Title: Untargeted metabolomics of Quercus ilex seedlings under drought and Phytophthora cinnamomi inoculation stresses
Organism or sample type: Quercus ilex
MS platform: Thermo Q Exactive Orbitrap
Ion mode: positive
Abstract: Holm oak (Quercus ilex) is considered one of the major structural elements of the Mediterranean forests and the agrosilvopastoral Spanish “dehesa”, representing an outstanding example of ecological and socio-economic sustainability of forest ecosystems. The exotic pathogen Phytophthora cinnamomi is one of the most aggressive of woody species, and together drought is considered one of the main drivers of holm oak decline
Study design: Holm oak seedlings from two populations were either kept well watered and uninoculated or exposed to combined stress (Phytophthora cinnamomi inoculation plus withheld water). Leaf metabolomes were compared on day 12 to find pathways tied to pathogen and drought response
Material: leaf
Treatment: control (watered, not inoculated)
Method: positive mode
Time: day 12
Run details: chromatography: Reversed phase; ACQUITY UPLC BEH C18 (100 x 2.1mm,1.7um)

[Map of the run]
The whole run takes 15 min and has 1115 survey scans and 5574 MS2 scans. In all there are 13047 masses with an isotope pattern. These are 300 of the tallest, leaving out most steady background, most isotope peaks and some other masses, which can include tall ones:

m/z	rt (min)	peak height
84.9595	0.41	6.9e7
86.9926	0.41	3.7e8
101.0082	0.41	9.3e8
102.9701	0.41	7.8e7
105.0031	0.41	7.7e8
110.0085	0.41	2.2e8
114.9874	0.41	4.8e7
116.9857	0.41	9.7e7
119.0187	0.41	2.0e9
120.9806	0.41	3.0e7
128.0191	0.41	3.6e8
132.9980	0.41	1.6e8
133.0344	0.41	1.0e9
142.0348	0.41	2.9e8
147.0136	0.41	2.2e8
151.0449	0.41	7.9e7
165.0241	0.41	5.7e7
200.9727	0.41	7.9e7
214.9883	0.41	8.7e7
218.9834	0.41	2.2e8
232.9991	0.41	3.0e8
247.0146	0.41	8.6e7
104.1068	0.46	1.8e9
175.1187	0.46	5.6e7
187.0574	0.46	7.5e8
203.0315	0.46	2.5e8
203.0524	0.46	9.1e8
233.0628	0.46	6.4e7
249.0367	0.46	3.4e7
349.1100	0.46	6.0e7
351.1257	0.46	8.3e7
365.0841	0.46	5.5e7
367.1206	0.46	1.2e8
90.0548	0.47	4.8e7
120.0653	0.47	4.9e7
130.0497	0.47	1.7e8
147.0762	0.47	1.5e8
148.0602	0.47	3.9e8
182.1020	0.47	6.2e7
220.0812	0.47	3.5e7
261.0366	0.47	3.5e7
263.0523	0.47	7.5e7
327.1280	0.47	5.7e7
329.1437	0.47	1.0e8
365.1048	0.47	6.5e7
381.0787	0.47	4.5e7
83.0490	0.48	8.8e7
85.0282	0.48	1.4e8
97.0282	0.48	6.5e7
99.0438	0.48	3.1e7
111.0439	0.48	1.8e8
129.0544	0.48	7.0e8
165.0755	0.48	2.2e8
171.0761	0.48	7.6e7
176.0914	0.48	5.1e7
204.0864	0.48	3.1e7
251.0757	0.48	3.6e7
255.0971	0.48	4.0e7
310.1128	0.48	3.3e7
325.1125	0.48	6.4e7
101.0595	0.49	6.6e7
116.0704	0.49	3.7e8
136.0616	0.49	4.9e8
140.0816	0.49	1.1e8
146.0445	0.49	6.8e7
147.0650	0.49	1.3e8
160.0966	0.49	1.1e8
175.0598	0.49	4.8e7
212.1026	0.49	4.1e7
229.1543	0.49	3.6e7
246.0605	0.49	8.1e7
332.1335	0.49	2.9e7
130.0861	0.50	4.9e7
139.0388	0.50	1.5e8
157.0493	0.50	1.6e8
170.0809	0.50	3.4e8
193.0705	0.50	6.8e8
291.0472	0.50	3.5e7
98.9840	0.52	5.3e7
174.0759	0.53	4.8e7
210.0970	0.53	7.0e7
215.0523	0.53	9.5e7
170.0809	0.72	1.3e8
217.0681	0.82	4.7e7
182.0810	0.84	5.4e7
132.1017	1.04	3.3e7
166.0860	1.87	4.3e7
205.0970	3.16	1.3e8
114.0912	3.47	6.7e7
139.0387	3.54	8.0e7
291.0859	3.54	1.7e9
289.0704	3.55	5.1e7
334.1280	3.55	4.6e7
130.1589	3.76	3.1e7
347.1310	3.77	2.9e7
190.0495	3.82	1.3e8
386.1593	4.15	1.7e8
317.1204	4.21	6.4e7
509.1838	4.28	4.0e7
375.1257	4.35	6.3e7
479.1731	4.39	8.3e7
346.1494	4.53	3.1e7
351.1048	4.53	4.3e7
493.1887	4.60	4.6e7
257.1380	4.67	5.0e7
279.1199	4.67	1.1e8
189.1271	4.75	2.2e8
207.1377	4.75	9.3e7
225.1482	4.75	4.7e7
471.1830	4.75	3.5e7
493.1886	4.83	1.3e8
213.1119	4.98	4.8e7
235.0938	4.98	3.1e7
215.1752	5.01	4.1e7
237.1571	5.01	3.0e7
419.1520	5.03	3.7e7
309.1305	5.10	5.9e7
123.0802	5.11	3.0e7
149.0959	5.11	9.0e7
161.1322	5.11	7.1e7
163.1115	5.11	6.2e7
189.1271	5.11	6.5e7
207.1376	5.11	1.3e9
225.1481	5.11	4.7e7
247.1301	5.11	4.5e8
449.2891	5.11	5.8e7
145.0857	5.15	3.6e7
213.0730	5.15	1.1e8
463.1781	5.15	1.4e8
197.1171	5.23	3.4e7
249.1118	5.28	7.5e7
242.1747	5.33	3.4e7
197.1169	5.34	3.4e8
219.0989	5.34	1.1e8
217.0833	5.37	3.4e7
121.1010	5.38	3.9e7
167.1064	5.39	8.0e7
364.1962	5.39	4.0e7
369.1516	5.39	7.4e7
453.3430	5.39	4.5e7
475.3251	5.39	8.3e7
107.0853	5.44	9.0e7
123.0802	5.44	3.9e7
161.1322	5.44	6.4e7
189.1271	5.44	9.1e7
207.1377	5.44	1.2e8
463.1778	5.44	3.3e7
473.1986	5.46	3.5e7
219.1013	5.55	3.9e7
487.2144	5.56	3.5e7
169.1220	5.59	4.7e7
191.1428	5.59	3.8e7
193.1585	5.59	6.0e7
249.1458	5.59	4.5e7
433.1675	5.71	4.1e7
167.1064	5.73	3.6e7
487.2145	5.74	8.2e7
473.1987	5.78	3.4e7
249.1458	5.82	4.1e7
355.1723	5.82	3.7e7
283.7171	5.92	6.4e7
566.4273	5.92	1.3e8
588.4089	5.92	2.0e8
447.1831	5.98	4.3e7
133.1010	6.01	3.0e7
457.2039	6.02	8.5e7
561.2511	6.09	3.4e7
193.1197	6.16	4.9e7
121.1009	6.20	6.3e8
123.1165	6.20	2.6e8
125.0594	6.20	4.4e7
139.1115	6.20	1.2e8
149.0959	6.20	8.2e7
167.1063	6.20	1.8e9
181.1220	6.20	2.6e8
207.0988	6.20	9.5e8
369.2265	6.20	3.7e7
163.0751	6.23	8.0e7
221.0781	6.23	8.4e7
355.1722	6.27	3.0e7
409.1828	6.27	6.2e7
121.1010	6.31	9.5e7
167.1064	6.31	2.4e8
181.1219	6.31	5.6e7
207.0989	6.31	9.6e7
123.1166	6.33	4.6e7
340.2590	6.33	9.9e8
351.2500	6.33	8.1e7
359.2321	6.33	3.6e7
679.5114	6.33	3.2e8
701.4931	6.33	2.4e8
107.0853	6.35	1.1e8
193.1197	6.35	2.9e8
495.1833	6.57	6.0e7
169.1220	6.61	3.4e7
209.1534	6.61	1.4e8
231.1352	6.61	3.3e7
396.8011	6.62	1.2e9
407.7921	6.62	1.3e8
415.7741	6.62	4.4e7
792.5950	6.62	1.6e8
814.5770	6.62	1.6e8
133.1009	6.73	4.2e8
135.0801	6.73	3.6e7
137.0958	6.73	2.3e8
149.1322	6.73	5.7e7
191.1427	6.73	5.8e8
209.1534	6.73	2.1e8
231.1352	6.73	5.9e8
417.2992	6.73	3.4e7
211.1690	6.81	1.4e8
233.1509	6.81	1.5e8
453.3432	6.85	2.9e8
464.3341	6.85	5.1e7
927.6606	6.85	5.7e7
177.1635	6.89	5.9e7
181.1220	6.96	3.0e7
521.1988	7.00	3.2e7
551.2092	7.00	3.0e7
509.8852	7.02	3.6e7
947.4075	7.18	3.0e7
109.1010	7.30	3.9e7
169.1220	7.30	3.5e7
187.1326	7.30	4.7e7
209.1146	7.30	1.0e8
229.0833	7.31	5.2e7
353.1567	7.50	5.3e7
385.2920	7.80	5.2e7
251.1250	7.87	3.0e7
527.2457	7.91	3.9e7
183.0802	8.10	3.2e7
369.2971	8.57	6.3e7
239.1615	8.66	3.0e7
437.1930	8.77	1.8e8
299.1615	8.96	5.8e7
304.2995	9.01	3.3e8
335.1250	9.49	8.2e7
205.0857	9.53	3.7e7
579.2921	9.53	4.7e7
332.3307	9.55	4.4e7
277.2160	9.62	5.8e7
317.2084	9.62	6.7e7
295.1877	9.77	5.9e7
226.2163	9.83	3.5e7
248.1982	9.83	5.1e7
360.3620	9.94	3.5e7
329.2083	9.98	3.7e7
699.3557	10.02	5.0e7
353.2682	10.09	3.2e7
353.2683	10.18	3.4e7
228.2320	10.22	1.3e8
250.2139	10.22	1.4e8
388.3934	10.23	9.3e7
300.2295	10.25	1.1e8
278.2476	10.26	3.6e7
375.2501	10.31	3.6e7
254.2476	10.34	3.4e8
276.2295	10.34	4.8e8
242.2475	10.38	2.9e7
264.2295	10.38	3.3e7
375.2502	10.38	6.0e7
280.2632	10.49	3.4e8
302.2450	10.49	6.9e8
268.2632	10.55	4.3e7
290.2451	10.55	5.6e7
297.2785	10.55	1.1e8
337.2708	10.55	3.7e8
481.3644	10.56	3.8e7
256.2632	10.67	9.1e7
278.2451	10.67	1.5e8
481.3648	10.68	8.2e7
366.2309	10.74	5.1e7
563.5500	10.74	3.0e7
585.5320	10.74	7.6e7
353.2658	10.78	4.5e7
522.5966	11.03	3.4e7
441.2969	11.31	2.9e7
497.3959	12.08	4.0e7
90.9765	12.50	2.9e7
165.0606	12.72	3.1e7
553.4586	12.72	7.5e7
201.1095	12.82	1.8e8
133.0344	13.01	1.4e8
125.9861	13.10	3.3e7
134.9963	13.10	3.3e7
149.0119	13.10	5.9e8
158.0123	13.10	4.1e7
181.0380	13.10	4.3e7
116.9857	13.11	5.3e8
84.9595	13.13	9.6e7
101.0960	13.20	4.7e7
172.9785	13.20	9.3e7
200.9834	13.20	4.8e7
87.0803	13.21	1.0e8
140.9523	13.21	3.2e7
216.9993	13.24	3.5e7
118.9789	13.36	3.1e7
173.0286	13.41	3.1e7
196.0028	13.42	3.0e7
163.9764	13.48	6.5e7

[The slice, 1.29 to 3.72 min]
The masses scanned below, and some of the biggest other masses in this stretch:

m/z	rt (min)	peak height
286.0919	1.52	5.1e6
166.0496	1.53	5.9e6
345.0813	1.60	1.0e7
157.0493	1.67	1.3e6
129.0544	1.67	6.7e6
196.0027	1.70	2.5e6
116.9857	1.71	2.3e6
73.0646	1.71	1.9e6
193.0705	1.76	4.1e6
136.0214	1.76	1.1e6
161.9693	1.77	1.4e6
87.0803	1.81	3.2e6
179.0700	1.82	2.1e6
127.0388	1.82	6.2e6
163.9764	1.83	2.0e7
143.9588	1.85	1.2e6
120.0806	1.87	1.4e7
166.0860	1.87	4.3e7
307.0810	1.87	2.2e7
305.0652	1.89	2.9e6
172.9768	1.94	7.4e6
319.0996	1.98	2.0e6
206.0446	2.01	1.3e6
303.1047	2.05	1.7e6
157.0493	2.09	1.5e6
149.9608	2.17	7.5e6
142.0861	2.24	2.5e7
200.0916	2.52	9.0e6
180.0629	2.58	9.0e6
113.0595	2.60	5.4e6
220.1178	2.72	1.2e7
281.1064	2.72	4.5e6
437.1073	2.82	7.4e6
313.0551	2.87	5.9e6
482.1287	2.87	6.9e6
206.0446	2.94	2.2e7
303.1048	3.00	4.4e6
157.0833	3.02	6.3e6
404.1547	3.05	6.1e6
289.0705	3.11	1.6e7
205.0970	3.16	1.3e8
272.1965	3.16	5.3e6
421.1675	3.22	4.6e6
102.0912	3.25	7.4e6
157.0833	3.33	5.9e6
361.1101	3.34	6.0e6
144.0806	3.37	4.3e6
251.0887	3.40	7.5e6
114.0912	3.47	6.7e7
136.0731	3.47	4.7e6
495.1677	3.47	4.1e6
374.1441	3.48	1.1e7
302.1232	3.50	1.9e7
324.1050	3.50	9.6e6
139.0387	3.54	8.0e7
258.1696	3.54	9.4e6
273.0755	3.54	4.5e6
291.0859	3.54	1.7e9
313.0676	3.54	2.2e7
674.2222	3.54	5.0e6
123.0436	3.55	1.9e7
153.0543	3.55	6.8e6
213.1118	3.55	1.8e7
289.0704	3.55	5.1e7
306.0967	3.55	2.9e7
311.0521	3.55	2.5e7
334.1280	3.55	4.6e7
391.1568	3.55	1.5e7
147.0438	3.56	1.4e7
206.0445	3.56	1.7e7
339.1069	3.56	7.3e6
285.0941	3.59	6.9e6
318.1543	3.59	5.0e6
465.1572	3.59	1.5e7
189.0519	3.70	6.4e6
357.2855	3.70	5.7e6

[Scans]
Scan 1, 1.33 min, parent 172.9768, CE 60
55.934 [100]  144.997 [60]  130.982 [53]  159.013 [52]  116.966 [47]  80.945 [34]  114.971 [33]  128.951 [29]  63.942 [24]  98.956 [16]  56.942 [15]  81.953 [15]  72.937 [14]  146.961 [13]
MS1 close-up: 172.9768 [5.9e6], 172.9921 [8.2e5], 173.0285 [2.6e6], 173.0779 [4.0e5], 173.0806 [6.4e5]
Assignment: Reads as inorganic or metal-containing ion.

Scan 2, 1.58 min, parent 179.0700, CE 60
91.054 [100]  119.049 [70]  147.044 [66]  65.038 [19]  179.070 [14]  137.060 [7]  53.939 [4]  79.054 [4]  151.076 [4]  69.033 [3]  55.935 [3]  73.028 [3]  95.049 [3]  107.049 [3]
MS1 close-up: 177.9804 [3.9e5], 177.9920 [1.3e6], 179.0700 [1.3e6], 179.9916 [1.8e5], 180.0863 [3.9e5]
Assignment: Ion formula C10H11O3+; adduct and structure open.
Fragment ions:
- 65.038 = C5H5+ loss of C5H6O3
- 79.054 = C6H7+ loss of C4H4O3
- 91.054 = C7H7+ loss of C3H4O3
- 119.049 = C8H7O+ loss of C2H4O2
- 137.060 = C8H9O2+ loss of C2H2O
- 147.044 = C9H7O2+ loss of CH4O
- 179.070 = C10H11O3+ (precursor)

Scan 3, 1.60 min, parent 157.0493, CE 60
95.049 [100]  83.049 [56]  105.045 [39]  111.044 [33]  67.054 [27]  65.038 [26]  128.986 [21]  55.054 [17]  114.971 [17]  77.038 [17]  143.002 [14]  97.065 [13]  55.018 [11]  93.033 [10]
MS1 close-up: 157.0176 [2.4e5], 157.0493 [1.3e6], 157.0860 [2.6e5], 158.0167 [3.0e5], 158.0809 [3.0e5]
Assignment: Ion formula C7H9O4+; adduct and structure open. Possibly formed in the source.
Fragment ions:
- 55.018 = C3H3O+ loss of C4H6O3
- 55.054 = C4H7+ loss of C3H2O4
- 65.038 = C5H5+ loss of C2H4O4
- 67.054 = C5H7+ loss of C2H2O4
- 77.038 = C6H5+ loss of CH4O4
- 83.049 = C5H7O+ loss of C2H2O3
- 93.033 = C6H5O+ loss of CH2O2 + H2O
- 95.049 = C6H7O+ loss of CH2O3
- 111.044 = C6H7O2+ loss of CH2O2

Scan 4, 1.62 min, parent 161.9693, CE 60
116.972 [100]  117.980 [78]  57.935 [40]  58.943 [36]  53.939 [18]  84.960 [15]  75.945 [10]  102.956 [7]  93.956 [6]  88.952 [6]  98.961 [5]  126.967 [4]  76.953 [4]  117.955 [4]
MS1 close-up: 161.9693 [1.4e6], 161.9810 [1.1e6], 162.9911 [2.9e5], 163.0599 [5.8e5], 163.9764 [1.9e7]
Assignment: Reads as inorganic or metal-containing ion. The spectrum may be mixed.

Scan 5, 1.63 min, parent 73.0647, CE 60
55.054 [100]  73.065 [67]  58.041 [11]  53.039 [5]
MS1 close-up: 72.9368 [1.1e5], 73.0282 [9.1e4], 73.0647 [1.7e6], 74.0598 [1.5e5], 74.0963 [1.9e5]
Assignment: C4H9O+; most likely C4H8O as [M+H]+. No structure assigned. Class: Organooxygen compounds.
Possible structures for C4H8O [M+H]+ (probability):
- Butanone, CCC(C)=O: 30%
- 2-methylpropanal, CC(C)C=O: 11%
- something else: 59%
Fragment ions:
- 55.054 = C4H7+ loss of H2O
- 73.065 = C4H9O+ (precursor)

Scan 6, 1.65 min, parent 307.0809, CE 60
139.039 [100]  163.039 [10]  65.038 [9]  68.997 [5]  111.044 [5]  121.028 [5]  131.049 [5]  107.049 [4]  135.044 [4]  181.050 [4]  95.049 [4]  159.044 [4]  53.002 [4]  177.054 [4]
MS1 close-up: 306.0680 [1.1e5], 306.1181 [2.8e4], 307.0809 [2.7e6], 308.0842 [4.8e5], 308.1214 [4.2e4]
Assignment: Level 3: C15H14O7 | [M+H]+ | Epigallocatechin or isomer | Oc1cc(O)c2c(c1)OC(c1cc(O)c(O)c(O)c1)C(O)C2. Belongs to Phenylpropanoids and polyketides > Flavonoids.
Fragment ions:
- 95.049 = C6H7O+
- 111.044 = C6H7O2+ loss of C9H8O5
- 135.044 = C8H7O2+ loss of C7H8O5
- 139.039 = C7H7O3+ loss of C8H8O4
- 159.044 = C10H7O2+ loss of C5H8O5
- 163.039 = C9H7O3+ loss of C6H8O4
- 177.054 = C10H9O3+ loss of C5H6O4
- 181.050 = C9H9O4+ loss of C6H6O3

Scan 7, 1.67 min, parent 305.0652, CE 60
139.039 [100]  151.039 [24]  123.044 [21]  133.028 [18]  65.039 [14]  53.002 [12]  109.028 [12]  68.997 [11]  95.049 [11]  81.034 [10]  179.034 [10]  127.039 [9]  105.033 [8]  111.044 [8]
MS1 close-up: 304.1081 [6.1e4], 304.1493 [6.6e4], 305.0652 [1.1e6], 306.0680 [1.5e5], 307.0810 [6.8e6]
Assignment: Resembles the [M+H]+ spectrum of epicatechin (Oc1cc(O)c2c(c1)OC(c1ccc(O)c(O)c1)C(O)C2, m/z 291.0863); the precursor differs by +O -H2. 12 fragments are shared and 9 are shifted. That gives C15H12O7 ([M+H]+). The link is tentative.
Fragment ions:
- 65.039 = C5H5+
- 68.997 = C3HO2+
- 81.034 = C5H5O+
- 95.049 = C6H7O+
- 105.033 = C7H5O+
- 109.028 = C6H5O2+ loss of C9H8O5
- 111.044 = C6H7O2+ loss of C9H6O5
- 123.044 = C7H7O2+ loss of C8H6O5
- 127.039 = C6H7O3+ loss of C9H6O4
- 133.028 = C8H5O2+ loss of C7H8O5
- 139.039 = C7H7O3+ loss of C8H6O4
- 151.039 = C8H7O3+ loss of C7H6O4
- 179.034 = C9H7O4+ loss of C6H6O3

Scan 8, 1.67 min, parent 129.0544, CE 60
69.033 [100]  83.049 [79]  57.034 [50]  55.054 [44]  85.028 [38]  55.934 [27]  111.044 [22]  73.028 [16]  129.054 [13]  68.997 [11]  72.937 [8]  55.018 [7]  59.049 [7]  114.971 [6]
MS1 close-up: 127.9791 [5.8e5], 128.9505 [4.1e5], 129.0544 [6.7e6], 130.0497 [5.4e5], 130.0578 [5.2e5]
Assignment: Ion formula C6H9O3+; adduct and structure open. Possibly formed in the source.
Fragment ions:
- 55.018 = C3H3O+ loss of C3H6O2
- 55.054 = C4H7+ loss of C2H2O3
- 57.034 = C3H5O+ loss of C3H4O2
- 59.049 = C3H7O+ loss of C3H2O2
- 68.997 = C3HO2+ loss of C3H8O
- 69.033 = C4H5O+ loss of C2H4O2
- 73.028 = C3H5O2+ loss of C3H4O
- 83.049 = C5H7O+ loss of CH2O2
- 85.028 = C4H5O2+ loss of C2H4O
- 111.044 = C6H7O2+ loss of H2O
- 129.054 = C6H9O3+ (precursor)

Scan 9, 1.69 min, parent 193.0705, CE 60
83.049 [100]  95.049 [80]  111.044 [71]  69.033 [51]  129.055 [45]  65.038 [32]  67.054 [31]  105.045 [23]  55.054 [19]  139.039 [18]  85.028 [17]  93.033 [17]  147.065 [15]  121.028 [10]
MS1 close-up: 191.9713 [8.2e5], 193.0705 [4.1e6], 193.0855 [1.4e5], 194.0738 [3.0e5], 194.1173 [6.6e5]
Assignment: [M+H]+ of Quinic acid (C7H12O6); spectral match. O=C(O)C1(O)CC(O)C(O)C(O)C1. Belongs to Organic oxygen compounds / Organooxygen compounds.
Fragment ions:
- 55.054 = C4H7+ loss of C3H6O6
- 65.038 = C5H5+
- 67.054 = C5H7+ loss of C2H6O6
- 69.033 = C4H5O+ loss of C3H8O5
- 83.049 = C5H7O+ loss of C2H6O5
- 85.028 = C4H5O2+ loss of C3H8O4
- 93.033 = C6H5O+
- 95.049 = C6H7O+
- 111.044 = C6H7O2+
- 121.028 = C7H5O2+
- 129.055 = C6H9O3+ loss of CH2O2 + H2O
- 139.039 = C7H7O3+ loss of 3 H2O
- 147.065 = C6H11O4+ loss of CH2O2

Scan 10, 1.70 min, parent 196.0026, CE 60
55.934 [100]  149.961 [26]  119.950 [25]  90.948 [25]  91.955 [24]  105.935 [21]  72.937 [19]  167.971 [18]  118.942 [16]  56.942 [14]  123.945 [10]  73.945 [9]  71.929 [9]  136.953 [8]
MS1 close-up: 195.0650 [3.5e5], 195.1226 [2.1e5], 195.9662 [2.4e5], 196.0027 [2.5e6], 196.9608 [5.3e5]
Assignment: Reads as inorganic or metal-containing ion.

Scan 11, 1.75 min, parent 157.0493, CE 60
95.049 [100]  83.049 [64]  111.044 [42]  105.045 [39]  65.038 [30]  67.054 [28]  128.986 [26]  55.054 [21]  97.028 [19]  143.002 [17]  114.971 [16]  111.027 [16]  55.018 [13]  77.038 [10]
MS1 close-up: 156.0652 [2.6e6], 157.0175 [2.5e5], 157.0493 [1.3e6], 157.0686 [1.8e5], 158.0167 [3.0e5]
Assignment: Ion formula C7H9O4+; adduct and structure open. Possibly formed in the source.
Fragment ions:
- 55.018 = C3H3O+ loss of C4H6O3
- 55.054 = C4H7+ loss of C3H2O4
- 65.038 = C5H5+ loss of C2H4O4
- 67.054 = C5H7+ loss of C2H2O4
- 77.038 = C6H5+ loss of CH4O4
- 83.049 = C5H7O+ loss of C2H2O3
- 95.049 = C6H7O+ loss of CH2O3
- 97.028 = C5H5O2+ loss of C2H4O2
- 111.044 = C6H7O2+ loss of CH2O2

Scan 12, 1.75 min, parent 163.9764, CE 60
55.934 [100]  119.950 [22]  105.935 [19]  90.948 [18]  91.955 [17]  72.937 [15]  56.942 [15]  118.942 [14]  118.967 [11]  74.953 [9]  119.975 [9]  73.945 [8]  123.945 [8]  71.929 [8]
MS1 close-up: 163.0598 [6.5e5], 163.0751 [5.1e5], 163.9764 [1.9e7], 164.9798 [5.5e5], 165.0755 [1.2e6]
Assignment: Reads as inorganic or metal-containing ion.

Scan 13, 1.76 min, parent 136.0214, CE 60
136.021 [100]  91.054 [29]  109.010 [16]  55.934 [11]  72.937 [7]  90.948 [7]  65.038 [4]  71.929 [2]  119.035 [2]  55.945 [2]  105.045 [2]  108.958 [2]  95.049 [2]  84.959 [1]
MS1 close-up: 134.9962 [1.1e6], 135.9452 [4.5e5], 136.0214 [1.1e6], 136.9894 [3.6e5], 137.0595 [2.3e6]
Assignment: Ion formula C7H6NS+; adduct and structure open. The spectrum may be mixed.

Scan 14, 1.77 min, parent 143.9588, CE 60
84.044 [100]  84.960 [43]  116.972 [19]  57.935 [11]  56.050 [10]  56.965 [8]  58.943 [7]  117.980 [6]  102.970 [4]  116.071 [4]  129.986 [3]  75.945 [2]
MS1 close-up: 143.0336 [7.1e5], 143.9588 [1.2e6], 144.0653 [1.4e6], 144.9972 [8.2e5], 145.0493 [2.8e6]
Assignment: Reads as inorganic or metal-containing ion. The spectrum may be mixed.

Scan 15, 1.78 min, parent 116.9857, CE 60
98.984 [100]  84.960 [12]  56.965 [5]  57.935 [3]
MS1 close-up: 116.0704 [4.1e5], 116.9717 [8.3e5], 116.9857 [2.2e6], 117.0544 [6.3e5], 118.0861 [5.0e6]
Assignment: Reads as inorganic or metal-containing ion.

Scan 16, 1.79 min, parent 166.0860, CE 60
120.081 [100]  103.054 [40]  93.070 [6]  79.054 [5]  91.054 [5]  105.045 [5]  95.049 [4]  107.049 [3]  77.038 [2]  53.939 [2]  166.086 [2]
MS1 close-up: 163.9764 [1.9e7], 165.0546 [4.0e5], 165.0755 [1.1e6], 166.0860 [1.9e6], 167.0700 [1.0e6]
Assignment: Phenylalanine, C9H11NO2, [M+H]+, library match (level 2). SMILES NC(Cc1ccccc1)C(=O)O.
Fragment ions:
- 79.054 = C6H7+ (*c1ccccc1)
- 91.054 = C7H7+ benzyl/tropylium
- 93.070 = C7H9+ (*Cc1ccccc1)
- 95.049 = C6H7O+ loss of C3H5NO
- 103.054 = C8H7+ loss of CH5NO2
- 107.049 = C7H7O+ loss of C2H5NO
- 120.081 = C8H10N+ phenylalanine immonium
- 166.086 = C9H12NO2+ (precursor)

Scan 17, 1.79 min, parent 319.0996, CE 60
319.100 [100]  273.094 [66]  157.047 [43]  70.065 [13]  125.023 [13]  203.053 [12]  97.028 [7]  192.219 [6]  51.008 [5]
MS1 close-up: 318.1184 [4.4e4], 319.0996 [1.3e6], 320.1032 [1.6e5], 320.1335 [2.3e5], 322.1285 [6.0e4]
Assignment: Precursor loses CH2O2 to 273.094, C6H10O5 to 157.047. Low-mass fragments fit 125.023 C6H5O3+, 97.028 C5H5O2+, 70.065 C4H8N+.

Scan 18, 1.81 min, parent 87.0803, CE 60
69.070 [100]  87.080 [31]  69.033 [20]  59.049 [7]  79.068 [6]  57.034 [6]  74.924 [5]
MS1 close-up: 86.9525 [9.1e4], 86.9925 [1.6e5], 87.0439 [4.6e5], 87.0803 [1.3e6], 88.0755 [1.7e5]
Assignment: C5H11O+; most likely C5H10O as [M+H]+. No structure assigned.
Possible structures for C5H10O [M+H]+ (probability):
- Cyclopentanol, OC1CCCC1: 25%
- 2-Methyltetrahydrofuran, CC1CCCO1: 5%
- Isoprenol, C=C(C)CCO: 4%
- Tetrahydropyran, C1CCOCC1: 3%
- something else: 63%
Fragment ions:
- 57.034 = C3H5O+ loss of C2H6
- 59.049 = C3H7O+ loss of C2H4
- 69.070 = C5H9+ loss of H2O
- 87.080 = C5H11O+ (precursor)

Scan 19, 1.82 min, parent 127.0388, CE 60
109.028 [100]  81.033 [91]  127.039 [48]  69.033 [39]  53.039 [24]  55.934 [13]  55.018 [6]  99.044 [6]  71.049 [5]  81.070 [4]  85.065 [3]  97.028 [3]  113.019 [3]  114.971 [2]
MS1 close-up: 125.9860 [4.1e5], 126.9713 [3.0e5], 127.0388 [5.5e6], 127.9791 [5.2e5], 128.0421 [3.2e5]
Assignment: Ion formula C6H7O3+; adduct and structure open. Class: Organooxygen compounds.
Fragment ions:
- 53.039 = C4H5+ loss of C2H2O3
- 55.018 = C3H3O+ loss of C3H4O2
- 69.033 = C4H5O+ loss of C2H2O2
- 71.049 = C4H7O+ loss of C2O2
- 81.033 = C5H5O+ loss of CH2O2
- 99.044 = C5H7O2+ loss of CO
- 109.028 = C6H5O2+ loss of H2O
- 127.039 = C6H7O3+ (precursor)

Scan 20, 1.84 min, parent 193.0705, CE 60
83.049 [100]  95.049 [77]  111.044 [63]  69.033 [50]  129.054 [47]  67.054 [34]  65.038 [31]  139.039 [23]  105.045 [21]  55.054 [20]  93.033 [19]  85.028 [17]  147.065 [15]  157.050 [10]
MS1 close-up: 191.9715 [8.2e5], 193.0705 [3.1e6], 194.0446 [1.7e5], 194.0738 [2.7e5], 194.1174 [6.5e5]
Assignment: [M+H]+ of Quinic acid (C7H12O6); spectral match. O=C(O)C1(O)CC(O)C(O)C(O)C1. Belongs to Organic oxygen compounds / Organooxygen compounds.
Fragment ions:
- 55.054 = C4H7+ loss of C3H6O6
- 65.038 = C5H5+
- 67.054 = C5H7+ loss of C2H6O6
- 69.033 = C4H5O+ loss of C3H8O5
- 83.049 = C5H7O+ loss of C2H6O5
- 85.028 = C4H5O2+ loss of C3H8O4
- 93.033 = C6H5O+
- 95.049 = C6H7O+
- 111.044 = C6H7O2+
- 129.054 = C6H9O3+ loss of CH2O2 + H2O
- 139.039 = C7H7O3+ loss of 3 H2O
- 147.065 = C6H11O4+ loss of CH2O2
- 157.050 = C7H9O4+ loss of 2 H2O

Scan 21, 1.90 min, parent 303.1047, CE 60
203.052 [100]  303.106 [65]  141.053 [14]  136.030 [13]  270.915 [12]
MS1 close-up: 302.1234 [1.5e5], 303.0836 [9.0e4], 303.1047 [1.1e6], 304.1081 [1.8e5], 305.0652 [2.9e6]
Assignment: C11H20NaO8+; most likely C11H20O8 as [M+Na]+. No structure assigned.
Fragment ions:
- 141.053 = C5H10NaO3+ loss of C6H10O5
- 203.052 = C6H12NaO6+ loss of C5H8O2
- 303.106 = C11H20NaO8+ (precursor)

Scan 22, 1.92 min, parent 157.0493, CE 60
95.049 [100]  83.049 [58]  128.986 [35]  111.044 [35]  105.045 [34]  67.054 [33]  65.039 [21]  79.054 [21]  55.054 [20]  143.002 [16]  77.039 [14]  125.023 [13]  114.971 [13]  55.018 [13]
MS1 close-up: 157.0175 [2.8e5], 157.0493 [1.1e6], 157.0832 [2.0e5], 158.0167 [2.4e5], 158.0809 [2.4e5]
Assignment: Ion formula C7H9O4+; adduct and structure open. Possibly formed in the source.
Fragment ions:
- 55.018 = C3H3O+ loss of C4H6O3
- 55.054 = C4H7+ loss of C3H2O4
- 65.039 = C5H5+ loss of C2H4O4
- 67.054 = C5H7+ loss of C2H2O4
- 77.039 = C6H5+ loss of CH4O4
- 79.054 = C6H7+ loss of CH2O4
- 83.049 = C5H7O+ loss of C2H2O3
- 95.049 = C6H7O+ loss of CH2O3
- 111.044 = C6H7O2+ loss of CH2O2
- 125.023 = C6H5O3+ loss of CH4O

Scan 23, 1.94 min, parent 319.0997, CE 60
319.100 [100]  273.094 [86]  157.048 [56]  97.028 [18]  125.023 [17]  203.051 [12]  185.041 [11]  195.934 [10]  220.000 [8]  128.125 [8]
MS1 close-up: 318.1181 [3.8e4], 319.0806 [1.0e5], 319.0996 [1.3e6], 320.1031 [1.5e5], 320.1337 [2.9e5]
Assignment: C11H20NaO9+; most likely C11H20O9 as [M+Na]+. No structure assigned.
Fragment ions:
- 97.028 = C5H5O2+
- 125.023 = C6H5O3+
- 157.048 = C5H10NaO4+ loss of C6H10O5
- 185.041 = C6H10NaO5+ loss of C5H10O4
- 273.094 = C10H18NaO7+ loss of CH2O2
- 319.100 = C11H20NaO9+ (precursor)

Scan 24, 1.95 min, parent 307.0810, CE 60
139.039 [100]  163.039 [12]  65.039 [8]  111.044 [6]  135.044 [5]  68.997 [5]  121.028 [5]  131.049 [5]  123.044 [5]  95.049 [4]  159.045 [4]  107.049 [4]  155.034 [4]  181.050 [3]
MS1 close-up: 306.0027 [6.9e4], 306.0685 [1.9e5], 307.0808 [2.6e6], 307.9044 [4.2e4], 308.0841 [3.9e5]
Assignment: C15H14O7, [M+H]+: Epigallocatechin or an isomer (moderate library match). c12cc(O)cc(O)c1CC(O)C(c1cc(O)c(O)c(O)c1)O2. (Flavonoids).
Fragment ions:
- 107.049 = C7H7O+
- 111.044 = C6H7O2+ loss of C9H8O5
- 131.049 = C9H7O+ loss of C6H8O6
- 139.039 = C7H7O3+ loss of C8H8O4
- 159.045 = C10H7O2+ loss of C5H8O5
- 163.039 = C9H7O3+ loss of C6H8O4
- 181.050 = C9H9O4+ loss of C6H6O3

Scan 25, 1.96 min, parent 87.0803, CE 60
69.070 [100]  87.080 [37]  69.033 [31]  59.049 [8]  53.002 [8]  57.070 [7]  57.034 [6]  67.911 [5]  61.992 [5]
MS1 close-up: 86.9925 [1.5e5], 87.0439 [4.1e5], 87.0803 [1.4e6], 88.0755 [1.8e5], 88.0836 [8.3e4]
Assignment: C5H11O+; most likely C5H10O as [M+H]+. No structure assigned. Class: Organooxygen compounds.
Possible structures for C5H10O [M+H]+ (probability):
- 2-methyl-3-buten-2-ol, C=CC(C)(C)O: 19%
- Cyclopentanol, OC1CCCC1: 8%
- 2-Pentanone, CCCC(C)=O: 3%
- Isovaleraldehyde, CC(C)CC=O: 3%
- 2-methylbutanal, CCC(C)C=O: 3%
- something else: 64%
Fragment ions:
- 57.034 = C3H5O+ loss of C2H6
- 57.070 = C4H9+ loss of CH2O
- 59.049 = C3H7O+ loss of C2H4
- 69.070 = C5H9+ loss of H2O
- 87.080 = C5H11O+ (precursor)

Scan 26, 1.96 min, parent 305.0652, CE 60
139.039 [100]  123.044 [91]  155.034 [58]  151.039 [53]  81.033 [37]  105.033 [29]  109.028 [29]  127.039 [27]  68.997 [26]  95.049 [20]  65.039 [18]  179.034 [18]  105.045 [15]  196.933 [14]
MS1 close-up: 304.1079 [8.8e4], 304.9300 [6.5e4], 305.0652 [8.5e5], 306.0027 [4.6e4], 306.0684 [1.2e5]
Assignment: C15H13O7+; most likely C15H12O7 as [M+H]+. No structure assigned.
Fragment ions:
- 65.039 = C5H5+
- 68.997 = C3HO2+
- 81.033 = C5H5O+
- 95.049 = C6H7O+
- 105.033 = C7H5O+
- 109.028 = C6H5O2+ loss of C9H8O5
- 123.044 = C7H7O2+ loss of C8H6O5
- 127.039 = C6H7O3+ loss of C9H6O4
- 139.039 = C7H7O3+ loss of C8H6O4
- 151.039 = C8H7O3+ loss of C7H6O4
- 155.034 = C7H7O4+ loss of C8H6O3
- 179.034 = C9H7O4+ loss of C6H6O3

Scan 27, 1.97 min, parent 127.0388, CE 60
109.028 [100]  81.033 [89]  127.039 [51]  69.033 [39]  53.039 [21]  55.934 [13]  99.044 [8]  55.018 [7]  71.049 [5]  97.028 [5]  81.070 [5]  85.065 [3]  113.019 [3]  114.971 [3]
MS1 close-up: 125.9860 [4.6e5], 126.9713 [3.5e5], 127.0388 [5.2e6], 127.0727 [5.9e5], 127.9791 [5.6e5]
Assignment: Ion formula C6H7O3+; adduct and structure open. Class: Organooxygen compounds.
Fragment ions:
- 53.039 = C4H5+ loss of C2H2O3
- 55.018 = C3H3O+ loss of C3H4O2
- 69.033 = C4H5O+ loss of C2H2O2
- 71.049 = C4H7O+ loss of C2O2
- 81.033 = C5H5O+ loss of CH2O2
- 97.028 = C5H5O2+ loss of CH2O
- 99.044 = C5H7O2+ loss of CO
- 109.028 = C6H5O2+ loss of H2O
- 127.039 = C6H7O3+ (precursor)

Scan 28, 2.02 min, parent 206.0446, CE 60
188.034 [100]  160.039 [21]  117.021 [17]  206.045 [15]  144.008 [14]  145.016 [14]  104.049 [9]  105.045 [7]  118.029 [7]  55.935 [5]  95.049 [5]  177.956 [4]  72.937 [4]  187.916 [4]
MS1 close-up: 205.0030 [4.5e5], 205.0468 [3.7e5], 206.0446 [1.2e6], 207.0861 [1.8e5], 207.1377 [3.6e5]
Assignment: C10H8NO4+; most likely C10H7NO4 as [M+H]+. No structure assigned.
Fragment ions:
- 104.049 = C7H6N+ loss of C3H2O4
- 118.029 = C7H4NO+ loss of C3H4O3
- 160.039 = C9H6NO2+ loss of CH2O2
- 188.034 = C10H6NO3+ loss of H2O
- 206.045 = C10H8NO4+ (precursor)

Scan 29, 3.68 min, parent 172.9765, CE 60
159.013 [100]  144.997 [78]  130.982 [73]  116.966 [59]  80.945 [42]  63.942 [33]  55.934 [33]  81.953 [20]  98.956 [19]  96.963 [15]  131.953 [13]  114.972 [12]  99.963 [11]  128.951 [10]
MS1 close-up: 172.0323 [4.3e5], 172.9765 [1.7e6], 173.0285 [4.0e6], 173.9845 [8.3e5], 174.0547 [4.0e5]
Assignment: Reads as inorganic or metal-containing ion. The spectrum may be mixed.

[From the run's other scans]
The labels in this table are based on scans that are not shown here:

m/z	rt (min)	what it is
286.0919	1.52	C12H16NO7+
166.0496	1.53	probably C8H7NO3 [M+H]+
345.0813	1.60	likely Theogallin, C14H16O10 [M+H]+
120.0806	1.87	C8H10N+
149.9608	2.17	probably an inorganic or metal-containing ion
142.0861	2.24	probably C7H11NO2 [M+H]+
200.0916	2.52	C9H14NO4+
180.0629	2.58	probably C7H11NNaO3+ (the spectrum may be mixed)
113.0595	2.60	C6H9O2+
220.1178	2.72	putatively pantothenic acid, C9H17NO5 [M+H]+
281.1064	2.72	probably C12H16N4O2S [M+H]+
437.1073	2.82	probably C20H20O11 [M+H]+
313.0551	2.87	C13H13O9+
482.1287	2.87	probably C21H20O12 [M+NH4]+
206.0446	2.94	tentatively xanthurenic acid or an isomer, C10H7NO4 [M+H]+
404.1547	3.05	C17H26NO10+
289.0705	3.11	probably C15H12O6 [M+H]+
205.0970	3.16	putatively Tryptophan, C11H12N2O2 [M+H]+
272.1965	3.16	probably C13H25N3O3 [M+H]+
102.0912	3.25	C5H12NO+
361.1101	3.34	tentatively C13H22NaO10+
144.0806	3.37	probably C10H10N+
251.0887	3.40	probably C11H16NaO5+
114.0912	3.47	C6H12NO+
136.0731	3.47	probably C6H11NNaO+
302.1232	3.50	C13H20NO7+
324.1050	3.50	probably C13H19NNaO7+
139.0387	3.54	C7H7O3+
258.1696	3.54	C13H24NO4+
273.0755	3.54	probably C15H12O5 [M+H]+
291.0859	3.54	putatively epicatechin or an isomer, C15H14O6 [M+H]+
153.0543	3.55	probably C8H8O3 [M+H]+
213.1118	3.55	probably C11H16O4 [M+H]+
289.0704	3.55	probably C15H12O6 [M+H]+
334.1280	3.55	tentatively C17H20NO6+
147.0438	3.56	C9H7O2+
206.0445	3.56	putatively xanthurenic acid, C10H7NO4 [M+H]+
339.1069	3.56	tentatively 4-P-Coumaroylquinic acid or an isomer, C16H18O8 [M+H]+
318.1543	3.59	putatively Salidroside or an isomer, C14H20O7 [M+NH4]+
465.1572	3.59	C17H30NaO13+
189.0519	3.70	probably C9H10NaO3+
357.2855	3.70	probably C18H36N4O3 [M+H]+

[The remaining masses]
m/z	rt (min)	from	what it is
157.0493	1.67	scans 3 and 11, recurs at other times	C7H9O4+ (perhaps background, or a peak's tail)
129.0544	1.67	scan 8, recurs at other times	C6H9O3+ (perhaps background, or a peak's tail)
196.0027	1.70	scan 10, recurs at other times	probably an inorganic or metal-containing ion (perhaps background, or a peak's tail)
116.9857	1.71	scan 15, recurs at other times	probably an inorganic or metal-containing ion (perhaps background, or a peak's tail)
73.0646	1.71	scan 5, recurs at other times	probably C4H8O [M+H]+ (perhaps background, or a peak's tail)
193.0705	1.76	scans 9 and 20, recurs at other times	putatively Quinic acid, C7H12O6 [M+H]+ (perhaps background, or a peak's tail)
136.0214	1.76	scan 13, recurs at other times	probably C7H6NS+ (the spectrum may be mixed) (perhaps background, or a peak's tail)
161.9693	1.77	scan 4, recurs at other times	probably an inorganic or metal-containing ion (perhaps background, or a peak's tail)
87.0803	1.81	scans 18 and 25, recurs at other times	probably C5H10O [M+H]+ (perhaps background, or a peak's tail)
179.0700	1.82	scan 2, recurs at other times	C10H11O3+ (perhaps background, or a peak's tail)
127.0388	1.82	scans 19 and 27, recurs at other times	C6H7O3+ (perhaps background, or a peak's tail)
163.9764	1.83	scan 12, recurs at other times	probably an inorganic or metal-containing ion (perhaps background, or a peak's tail)
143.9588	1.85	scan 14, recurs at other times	probably an inorganic or metal-containing ion (perhaps background, or a peak's tail)
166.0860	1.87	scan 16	putatively Phenylalanine, C9H11NO2 [M+H]+
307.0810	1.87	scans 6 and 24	tentatively Epigallocatechin or an isomer, C15H14O7 [M+H]+
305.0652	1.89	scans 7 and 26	probably C15H12O7 [M+H]+
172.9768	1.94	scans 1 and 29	probably an inorganic or metal-containing ion
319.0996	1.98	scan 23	probably C11H20O9 [M+Na]+
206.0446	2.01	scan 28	probably C10H7NO4 [M+H]+
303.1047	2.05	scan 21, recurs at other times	probably C11H20O8 [M+Na]+ (perhaps background, or a peak's tail)
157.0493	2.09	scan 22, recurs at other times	C7H9O4+ (perhaps background, or a peak's tail)
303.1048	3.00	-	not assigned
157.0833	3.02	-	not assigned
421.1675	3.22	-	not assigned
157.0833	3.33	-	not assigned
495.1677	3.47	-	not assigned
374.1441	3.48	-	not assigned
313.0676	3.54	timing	probably [M+Na]+ of the molecule that gives 291.0859 (putatively epicatechin or an isomer)
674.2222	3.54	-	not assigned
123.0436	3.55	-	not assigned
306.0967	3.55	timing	probably [M+NH4]+ of the molecule that gives 289.0704 (C15H12O6)
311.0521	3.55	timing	probably [M+Na]+ of the molecule that gives 289.0704 (C15H12O6)
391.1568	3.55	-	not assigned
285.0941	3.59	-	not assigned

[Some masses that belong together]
- At 3.54 min, 2 masses probably come from one molecule, putatively epicatechin or an isomer (C15H14O6): 291.0859 [M+H]+ and 313.0676 [M+Na]+.
- At 3.55 min, 3 masses probably come from one molecule, C15H12O6: 289.0704 [M+H]+, 311.0521 [M+Na]+ and 306.0967 [M+NH4]+.